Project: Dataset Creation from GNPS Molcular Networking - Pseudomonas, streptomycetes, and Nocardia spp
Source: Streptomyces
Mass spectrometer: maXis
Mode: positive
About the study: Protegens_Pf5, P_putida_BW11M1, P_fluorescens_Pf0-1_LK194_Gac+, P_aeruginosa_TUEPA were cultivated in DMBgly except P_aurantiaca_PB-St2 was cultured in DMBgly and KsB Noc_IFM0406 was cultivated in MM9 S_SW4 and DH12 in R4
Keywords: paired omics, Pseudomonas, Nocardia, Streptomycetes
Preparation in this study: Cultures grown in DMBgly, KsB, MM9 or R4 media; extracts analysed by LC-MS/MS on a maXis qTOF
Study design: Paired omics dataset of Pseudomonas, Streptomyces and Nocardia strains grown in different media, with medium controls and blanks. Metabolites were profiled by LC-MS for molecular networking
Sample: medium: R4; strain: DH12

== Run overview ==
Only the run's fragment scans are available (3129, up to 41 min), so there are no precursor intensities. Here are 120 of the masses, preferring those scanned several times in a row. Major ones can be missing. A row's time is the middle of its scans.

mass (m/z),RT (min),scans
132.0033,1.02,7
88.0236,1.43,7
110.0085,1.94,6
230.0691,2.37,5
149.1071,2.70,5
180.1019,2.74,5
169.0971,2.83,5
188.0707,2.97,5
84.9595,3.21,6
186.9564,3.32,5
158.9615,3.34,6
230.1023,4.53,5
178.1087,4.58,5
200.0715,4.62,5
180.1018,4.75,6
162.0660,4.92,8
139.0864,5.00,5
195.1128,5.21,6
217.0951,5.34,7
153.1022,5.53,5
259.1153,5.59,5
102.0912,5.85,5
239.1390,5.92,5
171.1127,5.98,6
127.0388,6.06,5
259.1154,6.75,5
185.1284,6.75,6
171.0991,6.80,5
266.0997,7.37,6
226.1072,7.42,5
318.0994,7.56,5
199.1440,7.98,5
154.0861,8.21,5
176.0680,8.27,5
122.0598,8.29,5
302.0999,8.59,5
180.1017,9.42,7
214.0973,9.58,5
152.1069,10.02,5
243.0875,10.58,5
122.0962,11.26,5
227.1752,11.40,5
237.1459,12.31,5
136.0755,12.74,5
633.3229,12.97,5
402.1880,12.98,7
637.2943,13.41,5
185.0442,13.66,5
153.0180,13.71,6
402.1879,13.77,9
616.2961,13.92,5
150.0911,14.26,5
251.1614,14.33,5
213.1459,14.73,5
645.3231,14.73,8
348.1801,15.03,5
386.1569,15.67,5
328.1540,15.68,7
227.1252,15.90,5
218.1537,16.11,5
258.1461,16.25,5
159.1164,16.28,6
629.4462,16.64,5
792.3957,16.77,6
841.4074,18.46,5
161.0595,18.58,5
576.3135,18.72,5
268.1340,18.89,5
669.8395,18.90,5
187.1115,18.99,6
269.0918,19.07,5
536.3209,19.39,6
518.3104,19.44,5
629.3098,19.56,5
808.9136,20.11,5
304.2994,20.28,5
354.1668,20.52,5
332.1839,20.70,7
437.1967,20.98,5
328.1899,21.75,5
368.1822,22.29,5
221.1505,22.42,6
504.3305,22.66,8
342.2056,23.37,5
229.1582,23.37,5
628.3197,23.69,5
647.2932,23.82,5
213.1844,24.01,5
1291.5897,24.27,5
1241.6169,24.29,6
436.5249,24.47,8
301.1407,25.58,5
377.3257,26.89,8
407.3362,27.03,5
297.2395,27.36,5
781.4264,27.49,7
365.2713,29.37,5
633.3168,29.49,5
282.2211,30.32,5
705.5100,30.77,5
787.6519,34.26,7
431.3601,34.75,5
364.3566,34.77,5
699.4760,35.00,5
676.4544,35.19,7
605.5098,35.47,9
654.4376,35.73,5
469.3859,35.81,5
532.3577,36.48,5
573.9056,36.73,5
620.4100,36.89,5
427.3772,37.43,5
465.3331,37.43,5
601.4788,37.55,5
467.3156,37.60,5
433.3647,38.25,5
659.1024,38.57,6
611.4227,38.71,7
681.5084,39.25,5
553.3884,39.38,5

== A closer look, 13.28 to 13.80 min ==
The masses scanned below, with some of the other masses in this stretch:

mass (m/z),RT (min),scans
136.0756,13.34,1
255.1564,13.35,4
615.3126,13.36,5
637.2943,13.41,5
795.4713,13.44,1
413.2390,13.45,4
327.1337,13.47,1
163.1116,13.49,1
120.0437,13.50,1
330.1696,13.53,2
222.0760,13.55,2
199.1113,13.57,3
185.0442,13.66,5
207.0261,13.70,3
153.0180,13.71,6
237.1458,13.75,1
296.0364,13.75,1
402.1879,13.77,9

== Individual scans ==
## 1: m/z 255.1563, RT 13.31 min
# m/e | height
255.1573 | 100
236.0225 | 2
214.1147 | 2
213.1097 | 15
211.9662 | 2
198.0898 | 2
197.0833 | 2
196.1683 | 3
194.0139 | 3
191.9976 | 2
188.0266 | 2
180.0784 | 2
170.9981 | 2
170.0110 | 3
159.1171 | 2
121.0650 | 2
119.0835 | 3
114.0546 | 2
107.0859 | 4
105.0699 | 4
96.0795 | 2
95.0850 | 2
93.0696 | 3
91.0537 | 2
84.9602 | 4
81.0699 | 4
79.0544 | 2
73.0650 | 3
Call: Best ion formula, uncertain: C12H24NaO4+.

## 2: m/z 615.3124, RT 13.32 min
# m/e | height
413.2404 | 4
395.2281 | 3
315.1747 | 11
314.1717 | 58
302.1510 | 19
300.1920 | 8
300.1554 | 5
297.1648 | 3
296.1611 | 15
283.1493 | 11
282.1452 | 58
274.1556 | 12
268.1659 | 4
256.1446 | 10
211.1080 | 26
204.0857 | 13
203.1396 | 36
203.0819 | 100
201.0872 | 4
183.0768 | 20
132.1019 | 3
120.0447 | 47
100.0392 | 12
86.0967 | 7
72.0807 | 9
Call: Likely formula C30H42N6O8 ([M+H]+, ion C30H43N6O8+). Estimated probability 0.93.
Assigned peaks:
- 72.0807 C4H10N+
- 86.0967 C5H12N+
- 100.0392 C4H6NO2+
- 120.0447 C7H6NO+
- 183.0768 C8H11N2O3+
- 203.0819 C11H11N2O2+
- 203.1396 C9H19N2O3+
- 211.1080 C10H15N2O3+
- 256.1446 C15H18N3O+
- 274.1556 C15H20N3O2+
- 282.1452 C13H20N3O4+
- 296.1611 C14H22N3O4+
- 300.1554 C13H22N3O5+
- 300.1920 C14H26N3O4+
- 302.1510 C16H20N3O3+
- 314.1717 C14H24N3O5+
- 413.2404 C19H33N4O6+

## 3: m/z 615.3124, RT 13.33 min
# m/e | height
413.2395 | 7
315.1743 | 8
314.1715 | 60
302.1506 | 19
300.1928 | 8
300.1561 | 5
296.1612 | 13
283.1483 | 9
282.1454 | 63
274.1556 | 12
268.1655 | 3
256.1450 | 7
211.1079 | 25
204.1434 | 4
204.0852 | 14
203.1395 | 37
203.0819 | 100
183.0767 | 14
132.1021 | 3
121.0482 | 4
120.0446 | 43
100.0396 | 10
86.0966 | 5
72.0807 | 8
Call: Likely formula C30H42N6O8 ([M+H]+, ion C30H43N6O8+). Estimated probability 0.93.
Assigned peaks:
- 72.0807 C4H10N+
- 86.0966 C5H12N+
- 100.0396 C4H6NO2+
- 120.0446 C7H6NO+
- 183.0767 C8H11N2O3+
- 203.0819 C11H11N2O2+
- 203.1395 C9H19N2O3+
- 211.1079 C10H15N2O3+
- 256.1450 C15H18N3O+
- 274.1556 C15H20N3O2+
- 282.1454 C13H20N3O4+
- 296.1612 C14H22N3O4+
- 300.1561 C13H22N3O5+
- 300.1928 C14H26N3O4+
- 302.1506 C16H20N3O3+
- 314.1715 C14H24N3O5+
- 413.2395 C19H33N4O6+

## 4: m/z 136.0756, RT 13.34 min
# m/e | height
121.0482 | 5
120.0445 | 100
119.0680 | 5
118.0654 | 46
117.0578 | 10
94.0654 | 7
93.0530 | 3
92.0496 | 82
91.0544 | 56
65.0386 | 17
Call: The ion is C8H10NO+. Estimated probability 1.00.
Assigned peaks:
- 65.0386 C5H5+ loss of C3H5NO
- 91.0544 C7H7+ loss of CH3NO
- 92.0496 C6H6N+ loss of C2H4O
- 94.0654 C6H8N+ loss of C2H2O
- 118.0654 C8H8N+ loss of H2O
- 120.0445 C7H6NO+ loss of CH4

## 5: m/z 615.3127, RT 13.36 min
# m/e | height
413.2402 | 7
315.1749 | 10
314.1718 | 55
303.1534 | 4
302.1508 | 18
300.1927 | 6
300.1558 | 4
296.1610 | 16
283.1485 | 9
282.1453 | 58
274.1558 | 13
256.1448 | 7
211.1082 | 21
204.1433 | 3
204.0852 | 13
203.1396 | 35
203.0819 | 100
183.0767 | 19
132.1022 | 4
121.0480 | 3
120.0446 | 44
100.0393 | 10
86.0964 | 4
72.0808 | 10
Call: Likely formula C30H42N6O8 ([M+H]+, ion C30H43N6O8+). Estimated probability 0.93.
Assigned peaks:
- 72.0808 C4H10N+
- 86.0964 C5H12N+
- 100.0393 C4H6NO2+
- 120.0446 C7H6NO+
- 183.0767 C8H11N2O3+
- 203.0819 C11H11N2O2+
- 203.1396 C9H19N2O3+
- 211.1082 C10H15N2O3+
- 256.1448 C15H18N3O+
- 274.1558 C15H20N3O2+
- 282.1453 C13H20N3O4+
- 296.1610 C14H22N3O4+
- 300.1558 C13H22N3O5+
- 300.1927 C14H26N3O4+
- 302.1508 C16H20N3O3+
- 314.1718 C14H24N3O5+
- 413.2402 C19H33N4O6+

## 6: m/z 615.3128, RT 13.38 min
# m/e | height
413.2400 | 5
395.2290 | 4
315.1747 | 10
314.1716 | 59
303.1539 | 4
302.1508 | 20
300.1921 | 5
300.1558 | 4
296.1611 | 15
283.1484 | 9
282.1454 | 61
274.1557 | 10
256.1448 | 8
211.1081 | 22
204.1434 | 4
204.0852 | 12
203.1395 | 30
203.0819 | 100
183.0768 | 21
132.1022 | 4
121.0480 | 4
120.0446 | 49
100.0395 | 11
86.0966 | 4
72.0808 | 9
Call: Likely formula C30H42N6O8 ([M+H]+, ion C30H43N6O8+). Estimated probability 0.93.
Assigned peaks:
- 72.0808 C4H10N+
- 86.0966 C5H12N+
- 100.0395 C4H6NO2+
- 120.0446 C7H6NO+
- 183.0768 C8H11N2O3+
- 203.0819 C11H11N2O2+
- 203.1395 C9H19N2O3+
- 211.1081 C10H15N2O3+
- 256.1448 C15H18N3O+
- 274.1557 C15H20N3O2+
- 282.1454 C13H20N3O4+
- 296.1611 C14H22N3O4+
- 300.1558 C13H22N3O5+
- 300.1921 C14H26N3O4+
- 302.1508 C16H20N3O3+
- 314.1716 C14H24N3O5+
- 413.2400 C19H33N4O6+

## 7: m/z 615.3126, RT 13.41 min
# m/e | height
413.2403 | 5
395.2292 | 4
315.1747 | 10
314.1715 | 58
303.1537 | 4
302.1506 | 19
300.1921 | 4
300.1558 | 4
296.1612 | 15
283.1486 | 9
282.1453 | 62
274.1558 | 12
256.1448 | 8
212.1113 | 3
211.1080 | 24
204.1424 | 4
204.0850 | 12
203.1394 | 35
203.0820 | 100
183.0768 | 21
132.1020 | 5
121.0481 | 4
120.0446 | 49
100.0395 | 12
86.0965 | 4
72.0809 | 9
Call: Likely formula C30H42N6O8 ([M+H]+, ion C30H43N6O8+). Estimated probability 0.93.
Assigned peaks:
- 72.0809 C4H10N+
- 86.0965 C5H12N+
- 100.0395 C4H6NO2+
- 120.0446 C7H6NO+
- 132.1020 C6H14NO2+
- 183.0768 C8H11N2O3+
- 203.0820 C11H11N2O2+
- 203.1394 C9H19N2O3+
- 211.1080 C10H15N2O3+
- 256.1448 C15H18N3O+
- 274.1558 C15H20N3O2+
- 282.1453 C13H20N3O4+
- 296.1612 C14H22N3O4+
- 302.1506 C16H20N3O3+
- 314.1715 C14H24N3O5+
- 413.2403 C19H33N4O6+

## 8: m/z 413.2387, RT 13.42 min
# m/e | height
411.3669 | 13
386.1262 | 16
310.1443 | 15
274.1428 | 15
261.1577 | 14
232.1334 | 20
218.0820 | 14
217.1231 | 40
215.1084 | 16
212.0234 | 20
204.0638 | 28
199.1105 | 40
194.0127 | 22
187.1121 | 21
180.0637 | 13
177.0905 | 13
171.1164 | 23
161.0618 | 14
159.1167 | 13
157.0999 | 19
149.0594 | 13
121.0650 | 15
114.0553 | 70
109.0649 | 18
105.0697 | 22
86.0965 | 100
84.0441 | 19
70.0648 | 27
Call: Best ion formula, uncertain: C19H33N4O6+. The call may need more than this one scan. Estimated probability 0.58.
Assigned peaks:
- 70.0648 C4H8N+
- 84.0441 C4H6NO+
- 86.0965 C5H12N+
- 105.0697 C8H9+
- 109.0649 C7H9O+
- 114.0553 C5H8NO2+
- 121.0650 C8H9O+
- 149.0594 C9H9O2+
- 159.1167 C12H15+
- 171.1164 C13H15+
- 177.0905 C11H13O2+
- 187.1121 C13H15O+
- 199.1105 C12H13N3+•
- 217.1231 C14H17O2+
- 218.0820 C12H12NO3+
- 232.1334 C14H18NO2+

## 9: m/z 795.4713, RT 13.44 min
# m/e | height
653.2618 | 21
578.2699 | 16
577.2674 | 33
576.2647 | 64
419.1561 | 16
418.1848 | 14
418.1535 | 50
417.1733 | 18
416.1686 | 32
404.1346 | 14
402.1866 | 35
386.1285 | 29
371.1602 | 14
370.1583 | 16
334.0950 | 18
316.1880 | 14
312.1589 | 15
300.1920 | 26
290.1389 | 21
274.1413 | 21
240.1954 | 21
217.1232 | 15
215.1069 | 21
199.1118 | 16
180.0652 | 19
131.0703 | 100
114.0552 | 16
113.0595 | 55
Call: Low-mass fragments fit 131.0703 C6H11O3+, 114.0552 C5H8NO2+.

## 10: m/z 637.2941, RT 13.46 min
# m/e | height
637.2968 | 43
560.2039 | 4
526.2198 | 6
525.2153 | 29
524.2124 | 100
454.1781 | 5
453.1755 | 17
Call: Elutes with scan 2, and together they fit one molecule, C30H42N6O8, as [M+H]+ there and [M+Na]+ here. So this ion is probably C30H42N6NaO8+.
Assigned peaks:
- 524.2124 C24H31N5NaO7+
- 637.2968 C30H42N6NaO8+ precursor

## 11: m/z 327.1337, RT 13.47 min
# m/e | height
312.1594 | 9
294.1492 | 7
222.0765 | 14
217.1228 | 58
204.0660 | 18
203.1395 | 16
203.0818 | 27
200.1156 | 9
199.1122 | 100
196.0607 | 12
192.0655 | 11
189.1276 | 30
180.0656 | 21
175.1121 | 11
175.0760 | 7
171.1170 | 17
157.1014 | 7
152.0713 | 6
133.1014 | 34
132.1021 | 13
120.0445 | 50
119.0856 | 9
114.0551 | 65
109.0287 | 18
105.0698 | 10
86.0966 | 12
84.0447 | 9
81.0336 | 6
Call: Candidate ion formulas, none certain: C18H19N2O4+, score 0.80. The first would be C18H18N2O4 as [M+H]+. If C18H19N2O4+: peaks explained: 222.0765 C11H12NO4+, 217.1228 C14H17O2+, 204.0660 C11H10NO3+, 203.0818 C11H11N2O2+, 199.1122 C14H15O+, 196.0607 C9H10NO4+, 192.0655 C10H10NO3+, 180.0656 C9H10NO3+, 175.1121 C12H15O+, 175.0760 C11H11O2+, 171.1170 C13H15+, 157.1014 C12H13+, 152.0713 C8H10NO2+, 133.1014 C10H13+, 120.0445 C7H6NO+, 119.0856 C9H11+, 114.0551 C5H8NO2+, 109.0287 C6H5O2+, 105.0698 C8H9+, 86.0966 C5H12N+, 84.0447 C4H6NO+, 81.0336 C5H5O+.

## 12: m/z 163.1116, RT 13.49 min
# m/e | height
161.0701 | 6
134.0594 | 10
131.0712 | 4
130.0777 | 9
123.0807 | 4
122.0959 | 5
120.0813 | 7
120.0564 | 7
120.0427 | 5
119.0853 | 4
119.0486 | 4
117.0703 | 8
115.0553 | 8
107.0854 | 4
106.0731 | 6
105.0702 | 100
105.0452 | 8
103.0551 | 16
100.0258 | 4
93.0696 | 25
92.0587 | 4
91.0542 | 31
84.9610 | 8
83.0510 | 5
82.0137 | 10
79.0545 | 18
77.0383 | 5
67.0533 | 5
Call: Likely formula C11H14O ([M+H]+, ion C11H15O+). Estimated probability 0.70.
Possible structures for C11H14O [M+H]+ (probability):
- CC1=CC2=CC(=O)CCC2CC1 (16%)
- 4-(4-Methylphenyl)-2-butanone, CC(=O)CCc1ccc(C)cc1 (5%)
- something else (79%)
Assigned peaks:
- 77.0383 C6H5+ loss of C5H10O
- 79.0545 C6H7+ loss of C5H8O
- 91.0542 C7H7+ loss of C4H8O
- 93.0696 C7H9+ loss of C4H6O
- 103.0551 C8H7+ loss of C3H8O
- 105.0702 C8H9+ loss of C3H6O
- 115.0553 C9H7+
- 117.0703 C9H9+ loss of C2H6O
- 119.0486 C8H7O+ loss of C3H8

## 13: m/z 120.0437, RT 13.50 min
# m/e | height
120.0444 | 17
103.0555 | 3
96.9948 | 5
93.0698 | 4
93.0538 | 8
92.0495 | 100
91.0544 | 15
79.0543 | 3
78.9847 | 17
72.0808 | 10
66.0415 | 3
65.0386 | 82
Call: The ion is C7H6NO+. Estimated probability 1.00.
Assigned peaks:
- 65.0386 C5H5+ loss of C2HNO
- 92.0495 C6H6N+ loss of CO
- 120.0444 C7H6NO+ precursor

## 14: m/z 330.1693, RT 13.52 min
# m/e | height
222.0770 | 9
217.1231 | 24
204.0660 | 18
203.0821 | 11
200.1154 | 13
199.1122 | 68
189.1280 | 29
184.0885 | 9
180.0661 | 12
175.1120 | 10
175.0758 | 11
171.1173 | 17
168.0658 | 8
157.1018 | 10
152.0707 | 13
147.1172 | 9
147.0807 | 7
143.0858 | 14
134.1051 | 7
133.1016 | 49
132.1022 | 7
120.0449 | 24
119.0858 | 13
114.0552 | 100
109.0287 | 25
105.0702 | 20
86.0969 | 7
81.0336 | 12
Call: The ion is C19H24NO4+. Estimated probability 0.97.
Assigned peaks:
- 81.0336 C5H5O+
- 86.0969 C5H12N+
- 105.0702 C8H9+
- 109.0287 C6H5O2+
- 114.0552 C5H8NO2+
- 119.0858 C9H11+
- 120.0449 C7H6NO+
- 132.1022 C6H14NO2+
- 133.1016 C10H13+
- 143.0858 C11H11+
- 147.0807 C10H11O+
- 147.1172 C11H15+
- 152.0707 C8H10NO2+
- 157.1018 C12H13+
- 168.0658 C8H10NO3+
- 171.1173 C13H15+
- 175.0758 C11H11O2+
- 175.1120 C12H15O+
- 180.0661 C9H10NO3+
- 189.1280 C13H17O+
- 199.1122 C14H15O+
- 204.0660 C11H10NO3+
- 217.1231 C14H17O2+
- 222.0770 C11H12NO4+

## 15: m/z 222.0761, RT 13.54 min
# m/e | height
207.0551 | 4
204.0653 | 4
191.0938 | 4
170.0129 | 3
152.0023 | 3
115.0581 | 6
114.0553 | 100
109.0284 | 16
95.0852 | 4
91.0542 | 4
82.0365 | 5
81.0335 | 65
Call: Likely formula C11H11NO4 ([M+H]+, ion C11H12NO4+). Estimated probability 0.86.
Assigned peaks:
- 81.0335 C5H5O+
- 91.0542 C7H7+
- 109.0284 C6H5O2+
- 114.0553 C5H8NO2+

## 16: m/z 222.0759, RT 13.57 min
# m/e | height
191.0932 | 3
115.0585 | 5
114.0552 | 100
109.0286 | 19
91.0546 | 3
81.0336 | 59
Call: Likely formula C11H11NO4 ([M+H]+, ion C11H12NO4+). Estimated probability 0.87.
Assigned peaks:
- 81.0336 C5H5O+
- 109.0286 C6H5O2+
- 114.0552 C5H8NO2+

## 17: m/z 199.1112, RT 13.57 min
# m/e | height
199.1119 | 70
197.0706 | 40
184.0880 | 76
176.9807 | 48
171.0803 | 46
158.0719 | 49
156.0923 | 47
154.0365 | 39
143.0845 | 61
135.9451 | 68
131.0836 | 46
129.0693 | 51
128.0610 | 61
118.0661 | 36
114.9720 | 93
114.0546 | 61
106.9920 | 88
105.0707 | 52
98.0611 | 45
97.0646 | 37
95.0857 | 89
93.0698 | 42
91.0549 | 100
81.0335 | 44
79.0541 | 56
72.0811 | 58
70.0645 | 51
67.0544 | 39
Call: Precursor loses C2H4 to 171.0803. Low-mass fragments fit 158.0719 C9H8N3+, 105.0707 C8H9+, 95.0857 C7H11+, 93.0698 C7H9+, 91.0549 C7H7+, 81.0335 C5H5O+, 79.0541 C6H7+, 67.0544 C5H7+. Possible markers: 91.0549 (benzyl or tropylium).

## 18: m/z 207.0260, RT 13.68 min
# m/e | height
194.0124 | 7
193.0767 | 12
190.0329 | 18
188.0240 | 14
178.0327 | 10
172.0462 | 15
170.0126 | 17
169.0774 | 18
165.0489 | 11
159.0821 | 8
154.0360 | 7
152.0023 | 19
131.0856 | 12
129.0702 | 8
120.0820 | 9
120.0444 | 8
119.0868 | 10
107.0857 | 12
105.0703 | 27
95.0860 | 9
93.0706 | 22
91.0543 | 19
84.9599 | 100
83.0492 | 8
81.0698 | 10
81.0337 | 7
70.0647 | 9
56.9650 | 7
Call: The ion is C8H8NaO5+. Another ion of the same compound would help confirm this. Much of the strong signal is not assigned to this ion.

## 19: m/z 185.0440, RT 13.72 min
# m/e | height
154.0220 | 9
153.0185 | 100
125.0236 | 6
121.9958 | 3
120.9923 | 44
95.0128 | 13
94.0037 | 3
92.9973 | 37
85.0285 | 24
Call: The ion is C8H9O5+. Estimated probability 1.00.
Assigned peaks:
- 85.0285 C4H5O2+
- 95.0128 C5H3O2+ loss of C3H6O3
- 125.0236 C6H5O3+ loss of C2H4O2
- 153.0185 C7H5O4+ loss of CH4O

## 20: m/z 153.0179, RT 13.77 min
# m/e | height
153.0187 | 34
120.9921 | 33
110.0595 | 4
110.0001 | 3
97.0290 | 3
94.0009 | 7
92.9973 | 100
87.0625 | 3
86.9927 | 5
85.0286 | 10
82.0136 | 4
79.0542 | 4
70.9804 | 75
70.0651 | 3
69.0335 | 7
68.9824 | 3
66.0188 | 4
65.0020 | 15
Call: The ion is C7H5O4+. Estimated probability 1.00.
Assigned peaks:
- 65.0020 C4HO+ loss of C3H4O3
- 69.0335 C4H5O+ loss of C3O3
- 153.0187 C7H5O4+ precursor

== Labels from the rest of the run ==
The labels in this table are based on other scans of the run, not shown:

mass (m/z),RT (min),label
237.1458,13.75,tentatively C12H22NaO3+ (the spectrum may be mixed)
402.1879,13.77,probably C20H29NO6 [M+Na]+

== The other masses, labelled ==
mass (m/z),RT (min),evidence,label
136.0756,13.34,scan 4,C8H10NO+
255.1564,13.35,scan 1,tentatively C12H24NaO4+
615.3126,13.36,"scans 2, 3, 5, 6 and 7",probably C30H42N6O8 [M+H]+
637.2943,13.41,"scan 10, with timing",probably [M+Na]+ of the molecule that gives 615.3126 (C30H42N6O8)
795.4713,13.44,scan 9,unknown
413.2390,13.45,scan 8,tentatively C19H33N4O6+
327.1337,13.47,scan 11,unknown
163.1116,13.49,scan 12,probably C11H14O [M+H]+
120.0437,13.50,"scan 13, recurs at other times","C7H6NO+ (perhaps background, or a peak's tail)"
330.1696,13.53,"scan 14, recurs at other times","C19H24NO4+ (perhaps background, or a peak's tail)"
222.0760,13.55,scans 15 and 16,probably C11H11NO4 [M+H]+
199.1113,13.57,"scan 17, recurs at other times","unknown (perhaps background, or a peak's tail)"
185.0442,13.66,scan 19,C8H9O5+
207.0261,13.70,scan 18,probably C8H8NaO5+ (the spectrum may be mixed)
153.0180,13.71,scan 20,C7H5O4+
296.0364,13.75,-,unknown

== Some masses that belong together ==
- At 13.36 min, 2 masses probably come from one molecule, C30H42N6O8: 615.3126 [M+H]+ and 637.2943 [M+Na]+.